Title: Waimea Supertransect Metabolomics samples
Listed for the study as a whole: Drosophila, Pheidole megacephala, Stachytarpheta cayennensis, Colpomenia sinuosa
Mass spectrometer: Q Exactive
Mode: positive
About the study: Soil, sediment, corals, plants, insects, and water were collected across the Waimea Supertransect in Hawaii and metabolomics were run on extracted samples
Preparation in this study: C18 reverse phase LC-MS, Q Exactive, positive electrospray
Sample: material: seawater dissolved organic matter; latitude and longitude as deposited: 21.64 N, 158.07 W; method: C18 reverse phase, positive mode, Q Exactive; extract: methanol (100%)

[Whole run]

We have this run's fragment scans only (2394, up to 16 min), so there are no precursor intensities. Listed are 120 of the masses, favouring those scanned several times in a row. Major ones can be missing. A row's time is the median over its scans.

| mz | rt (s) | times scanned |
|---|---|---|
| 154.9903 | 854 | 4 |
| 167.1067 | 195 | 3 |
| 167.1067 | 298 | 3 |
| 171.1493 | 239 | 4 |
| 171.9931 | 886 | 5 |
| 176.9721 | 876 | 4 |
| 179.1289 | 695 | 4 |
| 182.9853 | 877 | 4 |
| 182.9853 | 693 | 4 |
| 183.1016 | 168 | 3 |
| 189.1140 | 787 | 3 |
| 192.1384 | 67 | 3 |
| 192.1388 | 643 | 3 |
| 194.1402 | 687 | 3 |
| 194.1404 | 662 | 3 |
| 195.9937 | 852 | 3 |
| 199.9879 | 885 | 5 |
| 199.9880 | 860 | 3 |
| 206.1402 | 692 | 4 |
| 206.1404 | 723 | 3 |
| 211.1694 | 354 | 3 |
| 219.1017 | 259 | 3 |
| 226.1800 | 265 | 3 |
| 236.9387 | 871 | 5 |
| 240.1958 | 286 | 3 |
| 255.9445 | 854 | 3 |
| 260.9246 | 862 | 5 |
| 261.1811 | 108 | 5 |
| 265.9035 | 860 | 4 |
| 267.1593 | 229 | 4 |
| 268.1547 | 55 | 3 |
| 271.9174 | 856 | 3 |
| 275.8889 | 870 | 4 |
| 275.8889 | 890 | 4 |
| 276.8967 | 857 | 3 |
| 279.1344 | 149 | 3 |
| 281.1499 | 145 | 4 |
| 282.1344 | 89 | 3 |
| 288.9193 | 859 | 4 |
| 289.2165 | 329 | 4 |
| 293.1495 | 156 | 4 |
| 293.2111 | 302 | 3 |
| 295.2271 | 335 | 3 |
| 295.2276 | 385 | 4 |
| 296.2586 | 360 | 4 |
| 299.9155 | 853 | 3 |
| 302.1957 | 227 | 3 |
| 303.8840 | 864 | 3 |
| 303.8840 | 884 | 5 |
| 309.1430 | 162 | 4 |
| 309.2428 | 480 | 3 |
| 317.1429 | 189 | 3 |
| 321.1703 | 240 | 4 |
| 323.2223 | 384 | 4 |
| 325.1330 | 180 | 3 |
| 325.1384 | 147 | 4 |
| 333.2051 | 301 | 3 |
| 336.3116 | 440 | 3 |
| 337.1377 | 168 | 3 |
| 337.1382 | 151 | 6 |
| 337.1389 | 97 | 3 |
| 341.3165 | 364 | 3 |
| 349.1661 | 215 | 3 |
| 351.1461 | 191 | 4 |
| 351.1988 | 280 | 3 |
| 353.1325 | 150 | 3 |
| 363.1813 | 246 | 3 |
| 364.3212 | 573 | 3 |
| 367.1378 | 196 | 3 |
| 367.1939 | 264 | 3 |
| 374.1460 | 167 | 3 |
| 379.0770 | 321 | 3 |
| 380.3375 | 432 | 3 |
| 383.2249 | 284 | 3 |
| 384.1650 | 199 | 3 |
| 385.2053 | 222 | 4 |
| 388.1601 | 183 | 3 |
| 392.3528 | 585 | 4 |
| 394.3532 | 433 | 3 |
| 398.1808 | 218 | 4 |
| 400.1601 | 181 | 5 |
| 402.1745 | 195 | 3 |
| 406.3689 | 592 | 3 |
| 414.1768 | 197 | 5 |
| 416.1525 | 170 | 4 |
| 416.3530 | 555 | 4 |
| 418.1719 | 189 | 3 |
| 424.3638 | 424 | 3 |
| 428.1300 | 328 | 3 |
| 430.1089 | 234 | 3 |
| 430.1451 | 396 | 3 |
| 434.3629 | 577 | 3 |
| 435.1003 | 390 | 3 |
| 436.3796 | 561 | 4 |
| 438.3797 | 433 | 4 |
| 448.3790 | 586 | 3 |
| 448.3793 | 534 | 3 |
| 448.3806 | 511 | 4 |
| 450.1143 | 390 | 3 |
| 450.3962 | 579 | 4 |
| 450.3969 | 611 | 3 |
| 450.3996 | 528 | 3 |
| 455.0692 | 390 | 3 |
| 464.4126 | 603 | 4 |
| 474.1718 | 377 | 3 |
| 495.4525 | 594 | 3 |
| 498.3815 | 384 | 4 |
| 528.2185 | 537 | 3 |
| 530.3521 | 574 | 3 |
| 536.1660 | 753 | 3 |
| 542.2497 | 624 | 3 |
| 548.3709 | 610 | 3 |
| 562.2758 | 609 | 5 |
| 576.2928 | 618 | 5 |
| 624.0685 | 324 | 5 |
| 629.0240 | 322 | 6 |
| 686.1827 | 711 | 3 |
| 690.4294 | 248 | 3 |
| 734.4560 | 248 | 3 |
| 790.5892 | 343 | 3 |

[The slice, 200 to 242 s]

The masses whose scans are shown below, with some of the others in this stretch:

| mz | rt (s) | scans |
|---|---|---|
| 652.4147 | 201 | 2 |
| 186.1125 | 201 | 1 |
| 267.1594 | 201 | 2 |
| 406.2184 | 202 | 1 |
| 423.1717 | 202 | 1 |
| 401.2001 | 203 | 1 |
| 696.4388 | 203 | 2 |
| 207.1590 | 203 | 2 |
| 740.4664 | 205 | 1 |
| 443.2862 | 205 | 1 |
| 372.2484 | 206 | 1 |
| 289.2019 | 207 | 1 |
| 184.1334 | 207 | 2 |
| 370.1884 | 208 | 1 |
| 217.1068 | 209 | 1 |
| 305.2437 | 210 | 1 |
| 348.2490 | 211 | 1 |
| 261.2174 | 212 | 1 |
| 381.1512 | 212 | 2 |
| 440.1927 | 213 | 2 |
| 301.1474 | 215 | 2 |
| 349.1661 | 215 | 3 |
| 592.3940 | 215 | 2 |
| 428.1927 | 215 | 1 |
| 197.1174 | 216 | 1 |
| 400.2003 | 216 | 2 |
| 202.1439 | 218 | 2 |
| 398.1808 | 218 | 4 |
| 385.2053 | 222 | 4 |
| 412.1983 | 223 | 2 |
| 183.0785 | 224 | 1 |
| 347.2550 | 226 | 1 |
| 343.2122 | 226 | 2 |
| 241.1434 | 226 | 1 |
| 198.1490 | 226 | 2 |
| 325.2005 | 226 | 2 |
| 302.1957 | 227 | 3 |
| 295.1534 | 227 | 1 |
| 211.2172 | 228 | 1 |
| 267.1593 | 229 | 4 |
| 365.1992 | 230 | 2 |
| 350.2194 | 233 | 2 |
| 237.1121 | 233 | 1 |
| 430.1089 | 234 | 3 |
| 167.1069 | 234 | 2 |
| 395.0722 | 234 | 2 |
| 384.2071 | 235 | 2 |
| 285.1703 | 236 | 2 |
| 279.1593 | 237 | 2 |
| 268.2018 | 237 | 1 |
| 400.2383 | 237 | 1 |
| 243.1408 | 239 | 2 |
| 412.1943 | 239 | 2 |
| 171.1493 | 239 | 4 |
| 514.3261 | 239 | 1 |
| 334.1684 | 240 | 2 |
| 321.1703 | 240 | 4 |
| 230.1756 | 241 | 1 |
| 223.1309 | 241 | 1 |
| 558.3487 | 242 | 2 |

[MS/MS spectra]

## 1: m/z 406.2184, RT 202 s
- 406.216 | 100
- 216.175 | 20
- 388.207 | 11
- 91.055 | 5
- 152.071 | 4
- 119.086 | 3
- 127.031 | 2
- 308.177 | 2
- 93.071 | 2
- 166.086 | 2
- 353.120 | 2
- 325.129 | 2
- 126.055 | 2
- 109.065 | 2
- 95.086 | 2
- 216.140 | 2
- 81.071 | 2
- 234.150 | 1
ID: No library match. Formula: undetermined. Low-mass fragments fit 119.086 C9H11+, 109.065 C7H9O+, 95.086 C7H11+, 93.071 C7H9+, 91.055 C7H7+, 81.071 C6H9+. Often a marker: 91.055 (benzyl or tropylium); isomers are possible.

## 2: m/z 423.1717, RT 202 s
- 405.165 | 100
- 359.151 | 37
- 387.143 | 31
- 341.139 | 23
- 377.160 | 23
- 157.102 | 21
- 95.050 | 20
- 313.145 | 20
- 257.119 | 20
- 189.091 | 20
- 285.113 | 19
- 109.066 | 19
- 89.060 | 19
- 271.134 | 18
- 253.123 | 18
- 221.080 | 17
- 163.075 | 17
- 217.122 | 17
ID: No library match. Formula: undetermined. Low-mass fragments fit 157.102 C12H13+, 109.066 C7H9O+, 95.050 C6H7O+, 89.060 C4H9O2+. Often a marker: 89.060 (polyethylene glycol unit); isomers are possible.

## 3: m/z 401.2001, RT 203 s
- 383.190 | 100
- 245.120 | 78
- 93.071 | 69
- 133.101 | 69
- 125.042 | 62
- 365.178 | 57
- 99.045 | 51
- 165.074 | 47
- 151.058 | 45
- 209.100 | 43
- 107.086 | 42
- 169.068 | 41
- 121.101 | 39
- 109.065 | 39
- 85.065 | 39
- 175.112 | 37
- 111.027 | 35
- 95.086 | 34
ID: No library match. Formula: undetermined. Mass differences fit H2O to 383.190. Low-mass fragments fit 133.101 C10H13+, 121.101 C9H13+, 109.065 C7H9O+, 107.086 C8H11+, 99.045 C5H7O2+, 95.086 C7H11+, 93.071 C7H9+, 85.065 C5H9O+.

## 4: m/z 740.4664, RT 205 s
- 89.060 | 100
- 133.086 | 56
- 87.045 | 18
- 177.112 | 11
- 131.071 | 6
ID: [M+NH4]+ of C32H66O17, probably HO-PEG16-OH, OCCOCCOCCOCCOCCOCCOCCOCCOCCOCCOCCOCCOCCOCCOCCOCCO. Confidence 0.84. Class: Organooxygen compounds.
Fragment ions: 177.112 C8H17O4+; 133.086 C6H13O3+; 131.071 C6H11O3+; 89.060 C4H9O2+; 87.045 C4H7O2+
Candidates for C32H66O17 [M+NH4]+, with the chance of each: HO-PEG16-OH, OCCOCCOCCOCCOCCOCCOCCOCCOCCOCCOCCOCCOCCOCCOCCOCCO: 0.84; something else: 0.16

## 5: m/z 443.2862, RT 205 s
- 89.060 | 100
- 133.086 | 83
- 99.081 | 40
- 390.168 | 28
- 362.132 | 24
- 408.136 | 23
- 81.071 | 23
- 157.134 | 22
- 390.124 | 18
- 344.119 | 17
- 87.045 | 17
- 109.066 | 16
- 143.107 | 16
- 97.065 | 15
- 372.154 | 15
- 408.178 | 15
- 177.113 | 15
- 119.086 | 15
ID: Tentative composition C20H43O10+. Another ion of the same compound would help confirm this. Confidence 0.57.
Fragment ions: 177.113 C8H17O4+; 143.107 C8H15O2+; 133.086 C6H13O3+; 119.086 C9H11+; 109.066 C7H9O+; 99.081 C6H11O+; 97.065 C6H9O+; 89.060 C4H9O2+; 87.045 C4H7O2+; 81.071 C6H9+

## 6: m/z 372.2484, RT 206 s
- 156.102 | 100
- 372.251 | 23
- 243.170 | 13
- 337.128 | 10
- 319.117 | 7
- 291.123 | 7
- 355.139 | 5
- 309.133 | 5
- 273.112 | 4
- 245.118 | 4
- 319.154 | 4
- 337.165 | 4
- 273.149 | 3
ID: Tentative composition C18H34N3O5+. Confidence 0.60.
Fragment ions: 372.251 C18H34N3O5+ (precursor); 243.170 C12H23N2O3+; 156.102 C8H14NO2+

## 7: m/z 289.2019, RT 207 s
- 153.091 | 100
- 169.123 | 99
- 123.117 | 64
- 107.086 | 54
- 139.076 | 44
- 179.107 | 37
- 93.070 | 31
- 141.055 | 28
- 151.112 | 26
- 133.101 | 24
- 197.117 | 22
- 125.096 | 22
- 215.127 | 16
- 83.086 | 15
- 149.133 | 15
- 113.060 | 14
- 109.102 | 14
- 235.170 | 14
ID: Ion C15H29O5+, likely [M+H]+ of C15H28O5; structure open. Confidence 0.90.
Fragment ions: 235.170 C15H23O2+ (3 H2O lost); 169.123 C10H17O2+; 153.091 C9H13O2+; 151.112 C10H15O+; 149.133 C11H17+; 141.055 C7H9O3+; 139.076 C8H11O2+; 133.101 C10H13+; 125.096 C8H13O+; 123.117 C9H15+; 113.060 C6H9O2+; 109.102 C8H13+; 107.086 C8H11+; 93.070 C7H9+; 83.086 C6H11+

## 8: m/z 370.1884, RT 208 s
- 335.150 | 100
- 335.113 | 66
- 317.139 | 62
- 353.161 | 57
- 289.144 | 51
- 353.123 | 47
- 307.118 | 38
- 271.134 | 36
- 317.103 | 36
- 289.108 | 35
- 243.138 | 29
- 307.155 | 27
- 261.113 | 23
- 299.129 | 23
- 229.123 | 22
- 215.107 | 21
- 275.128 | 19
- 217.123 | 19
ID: Reads as calcium adduct ion (CaC17H32NO5+). Confidence 0.68.

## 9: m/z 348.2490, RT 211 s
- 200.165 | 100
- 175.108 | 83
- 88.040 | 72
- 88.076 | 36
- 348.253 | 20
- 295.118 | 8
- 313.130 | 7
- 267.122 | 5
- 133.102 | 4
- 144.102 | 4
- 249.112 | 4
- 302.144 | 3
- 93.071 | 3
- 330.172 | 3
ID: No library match. Tentative formulas, best first: C16H34N3O5+, score 0.29. Low-mass fragments fit 88.076 C4H10NO+, 88.040 C3H6NO2+.

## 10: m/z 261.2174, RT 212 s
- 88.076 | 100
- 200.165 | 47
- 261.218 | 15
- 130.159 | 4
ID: Tentative composition C13H29N2O3+. Confidence 0.54.
Fragment ions: 261.218 C13H29N2O3+ (precursor); 200.165 C11H22NO2+ (C2H7NO lost); 130.159 C8H20N+; 88.076 C4H10NO+

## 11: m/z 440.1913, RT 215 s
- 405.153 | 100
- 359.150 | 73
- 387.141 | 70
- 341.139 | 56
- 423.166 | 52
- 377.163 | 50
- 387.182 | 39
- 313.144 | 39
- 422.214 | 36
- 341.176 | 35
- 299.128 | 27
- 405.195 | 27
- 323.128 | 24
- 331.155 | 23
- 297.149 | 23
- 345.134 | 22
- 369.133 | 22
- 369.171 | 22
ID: Ion C21H30NO9+, likely [M+NH4]+ of C21H26O9; structure open. Confidence 0.96.
Fragment ions: 423.166 C21H27O9+ (NH3 lost); 377.163 C20H25O7+ (CH5NO2 lost); 359.150 C20H23O6+; 345.134 C19H21O6+; 341.139 C20H21O5+; 331.155 C19H23O5+; 323.128 C20H19O4+; 313.144 C19H21O4+; 299.128 C18H19O4+; 297.149 C19H21O3+

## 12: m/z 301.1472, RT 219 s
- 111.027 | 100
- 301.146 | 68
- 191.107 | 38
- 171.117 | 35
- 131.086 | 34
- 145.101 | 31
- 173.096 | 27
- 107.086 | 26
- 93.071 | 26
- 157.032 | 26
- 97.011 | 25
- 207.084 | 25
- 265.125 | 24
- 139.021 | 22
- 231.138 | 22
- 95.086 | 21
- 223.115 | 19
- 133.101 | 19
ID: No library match. Tentative formulas, best first: C15H25O4S+, score 0.89. Under C15H25O4S+: assigned product ions: 231.138 C15H19O2+, 223.115 C13H19OS+, 207.084 C12H15OS+, 191.107 C12H15O2+, 173.096 C12H13O+, 171.117 C13H15+, 157.032 C7H9O2S+, 145.101 C11H13+, 139.021 C7H7OS+, 133.101 C10H13+, 131.086 C10H11+, 111.027 C6H7S+, 107.086 C8H11+, 97.011 C5H5S+, 95.086 C7H11+, 93.071 C7H9+.

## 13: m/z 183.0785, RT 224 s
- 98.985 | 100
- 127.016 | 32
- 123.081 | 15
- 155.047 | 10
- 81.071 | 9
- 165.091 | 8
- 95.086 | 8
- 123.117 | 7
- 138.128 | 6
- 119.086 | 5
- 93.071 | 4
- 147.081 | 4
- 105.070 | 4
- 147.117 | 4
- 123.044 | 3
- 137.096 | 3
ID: Tentative composition C6H16O4P+. The call may need more than this one scan. Confidence 0.75.
Fragment ions: 155.047 C4H12O4P+ (C2H4 lost); 127.016 C2H8O4P+ (C4H8 lost); 98.985 H4O4P+ (C6H12 lost); 81.071 C6H9+
Candidates for C6H15O4P [M+H]+, with the chance of each: Triethyl phosphate, CCOP(=O)(OCC)OCC: 0.31; something else: 0.69

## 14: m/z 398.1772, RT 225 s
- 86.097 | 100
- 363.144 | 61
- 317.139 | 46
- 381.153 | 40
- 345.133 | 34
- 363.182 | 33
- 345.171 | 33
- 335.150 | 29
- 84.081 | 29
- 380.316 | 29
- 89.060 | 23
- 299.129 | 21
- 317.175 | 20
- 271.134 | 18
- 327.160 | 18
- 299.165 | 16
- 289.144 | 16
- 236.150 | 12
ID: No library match. Formula: undetermined. Low-mass fragments fit 89.060 C4H9O2+, 86.097 C5H12N+, 84.081 C5H10N+. Often a marker: 89.060 (polyethylene glycol unit), 86.097 (leucine or isoleucine immonium), 84.081 (lysine or pipecolate immonium); isomers are possible.

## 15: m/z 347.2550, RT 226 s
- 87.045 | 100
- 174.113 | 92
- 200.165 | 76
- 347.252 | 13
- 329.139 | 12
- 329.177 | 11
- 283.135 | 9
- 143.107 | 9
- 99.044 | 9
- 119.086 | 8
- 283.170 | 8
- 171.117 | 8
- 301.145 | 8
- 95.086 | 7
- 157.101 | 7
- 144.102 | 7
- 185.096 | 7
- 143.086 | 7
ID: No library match. Tentative formulas, best first: C17H35N2O5+, score 0.28. Low-mass fragments fit 143.107 C8H15O2+, 143.086 C11H11+, 119.086 C9H11+, 99.044 C5H7O2+, 95.086 C7H11+, 87.045 C4H7O2+.

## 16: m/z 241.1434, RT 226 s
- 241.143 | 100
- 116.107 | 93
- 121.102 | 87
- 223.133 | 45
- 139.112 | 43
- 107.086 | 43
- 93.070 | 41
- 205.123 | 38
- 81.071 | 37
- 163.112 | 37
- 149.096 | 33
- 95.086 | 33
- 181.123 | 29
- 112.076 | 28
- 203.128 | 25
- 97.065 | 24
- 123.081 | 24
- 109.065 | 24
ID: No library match. Formula: undetermined. Mass differences fit H2O to 223.133, 2 H2O to 205.123, C2H4O2 to 181.123, C6H10O4 to 95.086. Low-mass fragments fit 123.081 C8H11O+, 121.102 C9H13+, 116.107 C6H14NO+, 109.065 C7H9O+, 107.086 C8H11+, 97.065 C6H9O+, 95.086 C7H11+, 93.070 C7H9+, 81.071 C6H9+.

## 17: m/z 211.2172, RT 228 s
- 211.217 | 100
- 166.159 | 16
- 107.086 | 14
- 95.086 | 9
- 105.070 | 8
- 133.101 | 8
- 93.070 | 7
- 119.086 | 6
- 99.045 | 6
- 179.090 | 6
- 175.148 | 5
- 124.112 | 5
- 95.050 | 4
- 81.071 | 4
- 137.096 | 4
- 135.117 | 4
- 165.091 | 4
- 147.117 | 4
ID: Ion C13H27N2+, likely [M+H]+ of C13H26N2; structure open.

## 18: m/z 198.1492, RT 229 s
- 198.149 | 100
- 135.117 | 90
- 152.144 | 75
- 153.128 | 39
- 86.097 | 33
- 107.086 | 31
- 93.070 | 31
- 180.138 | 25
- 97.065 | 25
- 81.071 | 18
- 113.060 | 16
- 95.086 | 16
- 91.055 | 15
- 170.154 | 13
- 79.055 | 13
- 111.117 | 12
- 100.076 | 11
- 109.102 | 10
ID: Composition C11H20NO2+; not identified further. Confidence 1.00.
Fragment ions: 198.149 C11H20NO2+ (precursor); 180.138 C11H18NO+ (H2O lost); 170.154 C10H20NO+ (CO lost); 153.128 C10H17O+ (CH3NO lost); 152.144 C10H18N+ (CH2O2 lost); 135.117 C10H15+ (CH5NO2 lost); 113.060 C6H9O2+ (C5H11N lost); 111.117 C8H15+ (C3H5NO2 lost); 109.102 C8H13+ (C3H7NO2 lost); 107.086 C8H11+ (C3H9NO2 lost); 100.076 C5H10NO+ (C6H10O lost); 97.065 C6H9O+; 95.086 C7H11+; 93.070 C7H9+; 91.055 C7H7+; 86.097 C5H12N+; 81.071 C6H9+; 79.055 C6H7+

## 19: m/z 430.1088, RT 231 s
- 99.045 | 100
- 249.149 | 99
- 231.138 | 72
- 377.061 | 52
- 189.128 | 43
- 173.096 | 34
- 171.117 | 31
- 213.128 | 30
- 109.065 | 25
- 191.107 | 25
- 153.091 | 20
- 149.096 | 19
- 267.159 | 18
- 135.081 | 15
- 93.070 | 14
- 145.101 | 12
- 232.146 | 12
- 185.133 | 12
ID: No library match. Formula: undetermined. Low-mass fragments fit 171.117 C13H15+, 145.101 C11H13+, 135.081 C9H11O+, 109.065 C7H9O+, 99.045 C5H7O2+, 93.070 C7H9+.

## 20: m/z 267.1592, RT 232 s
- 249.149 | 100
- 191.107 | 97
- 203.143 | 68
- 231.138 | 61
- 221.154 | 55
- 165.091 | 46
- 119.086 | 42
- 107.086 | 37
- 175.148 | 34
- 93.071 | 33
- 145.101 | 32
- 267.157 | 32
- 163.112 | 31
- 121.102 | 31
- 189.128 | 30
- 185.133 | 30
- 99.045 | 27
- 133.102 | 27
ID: Composition C15H23O4+; not identified further. Confidence 1.00. Class: Prenol lipids.
Fragment ions: 267.157 C15H23O4+ (precursor); 249.149 C15H21O3+ (H2O lost); 231.138 C15H19O2+ (2 H2O lost); 221.154 C14H21O2+ (CH2O2 lost); 203.143 C14H19O+ (CH2O2 + H2O lost); 191.107 C12H15O2+ (C3H8O2 lost); 189.128 C13H17O+ (C2H6O3 lost); 185.133 C14H17+; 175.148 C13H19+ (C2H4O4 lost); 165.091 C10H13O2+; 163.112 C11H15O+; 145.101 C11H13+; 133.102 C10H13+; 121.102 C9H13+; 119.086 C9H11+; 107.086 C8H11+; 99.045 C5H7O2+; 93.071 C7H9+

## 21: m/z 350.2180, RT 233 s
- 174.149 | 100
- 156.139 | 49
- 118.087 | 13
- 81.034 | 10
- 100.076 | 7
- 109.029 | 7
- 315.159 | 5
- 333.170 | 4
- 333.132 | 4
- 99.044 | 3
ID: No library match. Tentative formulas, best first: C16H32NO7+, score 0.76. Under C16H32NO7+: fragments: 174.149 C9H20NO2+, 156.139 C9H18NO+, 109.029 C6H5O2+, 81.034 C5H5O+.

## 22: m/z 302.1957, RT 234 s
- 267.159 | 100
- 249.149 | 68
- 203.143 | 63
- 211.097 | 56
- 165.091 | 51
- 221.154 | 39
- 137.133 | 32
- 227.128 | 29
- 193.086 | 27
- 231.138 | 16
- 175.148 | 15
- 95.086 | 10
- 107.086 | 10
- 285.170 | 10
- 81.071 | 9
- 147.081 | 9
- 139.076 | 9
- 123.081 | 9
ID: Ion C15H28NO5+, likely [M+NH4]+ of C15H24O5; structure open. Confidence 0.97.
Fragment ions: 285.170 C15H25O5+ (NH3 lost); 267.159 C15H23O4+ (H2O + NH3 lost); 249.149 C15H21O3+ (2 H2O + NH3 lost); 231.138 C15H19O2+; 227.128 C12H19O4+ (C3H9NO lost); 221.154 C14H21O2+; 203.143 C14H19O+; 175.148 C13H19+; 165.091 C10H13O2+; 147.081 C10H11O+; 139.076 C8H11O2+; 137.133 C10H17+; 123.081 C8H11O+; 107.086 C8H11+; 95.086 C7H11+; 81.071 C6H9+

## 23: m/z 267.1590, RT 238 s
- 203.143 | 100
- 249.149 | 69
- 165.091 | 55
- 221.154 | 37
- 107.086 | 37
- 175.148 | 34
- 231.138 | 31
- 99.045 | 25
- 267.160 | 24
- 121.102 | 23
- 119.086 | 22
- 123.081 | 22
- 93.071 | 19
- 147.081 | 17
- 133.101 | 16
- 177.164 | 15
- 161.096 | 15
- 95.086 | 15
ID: Appears at about the same time as scan 22, and together they fit one molecule, C15H24O5, as [M+NH4]+ there and [M+H-H2O]+ here. So this ion is probably C15H23O4+.
Fragment ions: 267.160 C15H23O4+ (precursor); 249.149 C15H21O3+ (H2O lost); 231.138 C15H19O2+ (2 H2O lost); 221.154 C14H21O2+ (CH2O2 lost); 203.143 C14H19O+ (CH2O2 + H2O lost); 177.164 C13H21+ (C2H2O4 lost); 175.148 C13H19+ (C2H4O4 lost); 165.091 C10H13O2+; 161.096 C11H13O+; 147.081 C10H11O+; 133.101 C10H13+; 123.081 C8H11O+; 121.102 C9H13+; 119.086 C9H11+; 107.086 C8H11+; 99.045 C5H7O2+; 95.086 C7H11+; 93.071 C7H9+

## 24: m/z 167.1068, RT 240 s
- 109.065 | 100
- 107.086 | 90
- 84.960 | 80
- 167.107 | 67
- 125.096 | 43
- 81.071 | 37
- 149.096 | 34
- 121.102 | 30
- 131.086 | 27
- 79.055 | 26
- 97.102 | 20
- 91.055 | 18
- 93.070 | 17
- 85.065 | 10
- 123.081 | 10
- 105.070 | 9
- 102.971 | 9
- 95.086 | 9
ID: Composition C10H15O2+; not identified further. Confidence 1.00.
Fragment ions: 167.107 C10H15O2+ (precursor); 149.096 C10H13O+ (H2O lost); 131.086 C10H11+ (2 H2O lost); 125.096 C8H13O+ (C2H2O lost); 123.081 C8H11O+ (C2H4O lost); 121.102 C9H13+ (CH2O2 lost); 109.065 C7H9O+ (C3H6O lost); 107.086 C8H11+ (C2H4O2 lost); 105.070 C8H9+ (C2H6O2 lost); 97.102 C7H13+ (C3H2O2 lost); 95.086 C7H11+ (C3H4O2 lost); 93.070 C7H9+ (C3H6O2 lost); 91.055 C7H7+ (C3H8O2 lost); 85.065 C5H9O+ (C5H6O lost); 81.071 C6H9+ (C4H6O2 lost); 79.055 C6H7+ (C4H8O2 lost)

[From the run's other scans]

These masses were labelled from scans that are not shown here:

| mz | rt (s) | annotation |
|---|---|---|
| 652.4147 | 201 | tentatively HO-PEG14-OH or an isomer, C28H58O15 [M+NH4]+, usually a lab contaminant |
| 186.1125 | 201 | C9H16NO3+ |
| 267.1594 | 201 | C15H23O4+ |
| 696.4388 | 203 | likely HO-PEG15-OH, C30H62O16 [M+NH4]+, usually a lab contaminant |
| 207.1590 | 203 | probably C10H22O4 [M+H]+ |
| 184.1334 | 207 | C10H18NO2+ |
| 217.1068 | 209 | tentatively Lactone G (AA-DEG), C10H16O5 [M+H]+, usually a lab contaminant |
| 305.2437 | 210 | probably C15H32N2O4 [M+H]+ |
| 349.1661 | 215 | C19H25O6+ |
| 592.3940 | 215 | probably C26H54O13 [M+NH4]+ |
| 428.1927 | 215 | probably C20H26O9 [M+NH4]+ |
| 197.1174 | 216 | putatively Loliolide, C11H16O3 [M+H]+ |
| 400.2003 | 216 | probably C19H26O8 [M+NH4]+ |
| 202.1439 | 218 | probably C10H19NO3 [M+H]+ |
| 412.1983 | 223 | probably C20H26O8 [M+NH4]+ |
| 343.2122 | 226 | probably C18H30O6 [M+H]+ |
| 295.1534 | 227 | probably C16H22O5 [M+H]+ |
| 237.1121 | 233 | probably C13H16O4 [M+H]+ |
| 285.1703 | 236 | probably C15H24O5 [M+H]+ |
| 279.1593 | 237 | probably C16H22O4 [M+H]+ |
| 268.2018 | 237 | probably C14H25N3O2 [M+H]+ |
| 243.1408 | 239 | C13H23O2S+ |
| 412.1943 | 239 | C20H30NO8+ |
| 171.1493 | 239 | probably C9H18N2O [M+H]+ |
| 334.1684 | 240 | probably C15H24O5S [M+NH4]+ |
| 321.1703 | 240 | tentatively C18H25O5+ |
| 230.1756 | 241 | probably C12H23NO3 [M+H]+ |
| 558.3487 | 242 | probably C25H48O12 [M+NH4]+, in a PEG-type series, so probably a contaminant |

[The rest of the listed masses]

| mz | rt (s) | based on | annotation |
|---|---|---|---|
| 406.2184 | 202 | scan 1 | unknown |
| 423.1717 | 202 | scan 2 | unknown |
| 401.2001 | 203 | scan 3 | unknown |
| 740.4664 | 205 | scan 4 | likely HO-PEG16-OH, C32H66O17 [M+NH4]+, usually a lab contaminant |
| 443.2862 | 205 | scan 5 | tentatively C20H43O10+ |
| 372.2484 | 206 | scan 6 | tentatively C18H34N3O5+ |
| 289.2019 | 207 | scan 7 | probably C15H28O5 [M+H]+ |
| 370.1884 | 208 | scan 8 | probably a calcium adduct ion |
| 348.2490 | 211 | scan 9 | unknown |
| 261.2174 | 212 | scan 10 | tentatively C13H29N2O3+ |
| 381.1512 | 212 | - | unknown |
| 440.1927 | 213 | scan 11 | probably C21H26O9 [M+NH4]+ |
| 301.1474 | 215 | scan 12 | unknown |
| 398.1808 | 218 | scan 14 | unknown |
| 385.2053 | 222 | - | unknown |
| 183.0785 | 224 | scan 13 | tentatively C6H16O4P+ |
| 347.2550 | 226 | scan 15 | unknown |
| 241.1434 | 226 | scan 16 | unknown |
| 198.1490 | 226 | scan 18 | C11H20NO2+ |
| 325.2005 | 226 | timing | probably [M+H-H2O]+ of the molecule that gives 343.2122 (C18H30O6) |
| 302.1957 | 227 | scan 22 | probably C15H24O5 [M+NH4]+ |
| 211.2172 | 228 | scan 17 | probably C13H26N2 [M+H]+ |
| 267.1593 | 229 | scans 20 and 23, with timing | probably [M+H-H2O]+ of the molecule that gives 302.1957 (C15H24O5) |
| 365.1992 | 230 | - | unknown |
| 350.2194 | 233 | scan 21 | unknown |
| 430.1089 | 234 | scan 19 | unknown |
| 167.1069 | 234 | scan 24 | C10H15O2+ |
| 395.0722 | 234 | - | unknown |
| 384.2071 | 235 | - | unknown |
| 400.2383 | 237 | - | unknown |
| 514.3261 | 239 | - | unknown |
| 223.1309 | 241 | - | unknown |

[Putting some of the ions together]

- At 226 s, 2 masses probably come from one molecule, C18H30O6: 343.2122 [M+H]+ and 325.2005 [M+H-H2O]+.
- At 227 s, 2 masses probably come from one molecule, C15H24O5: 302.1957 [M+NH4]+ and 267.1593 [M+H-H2O]+.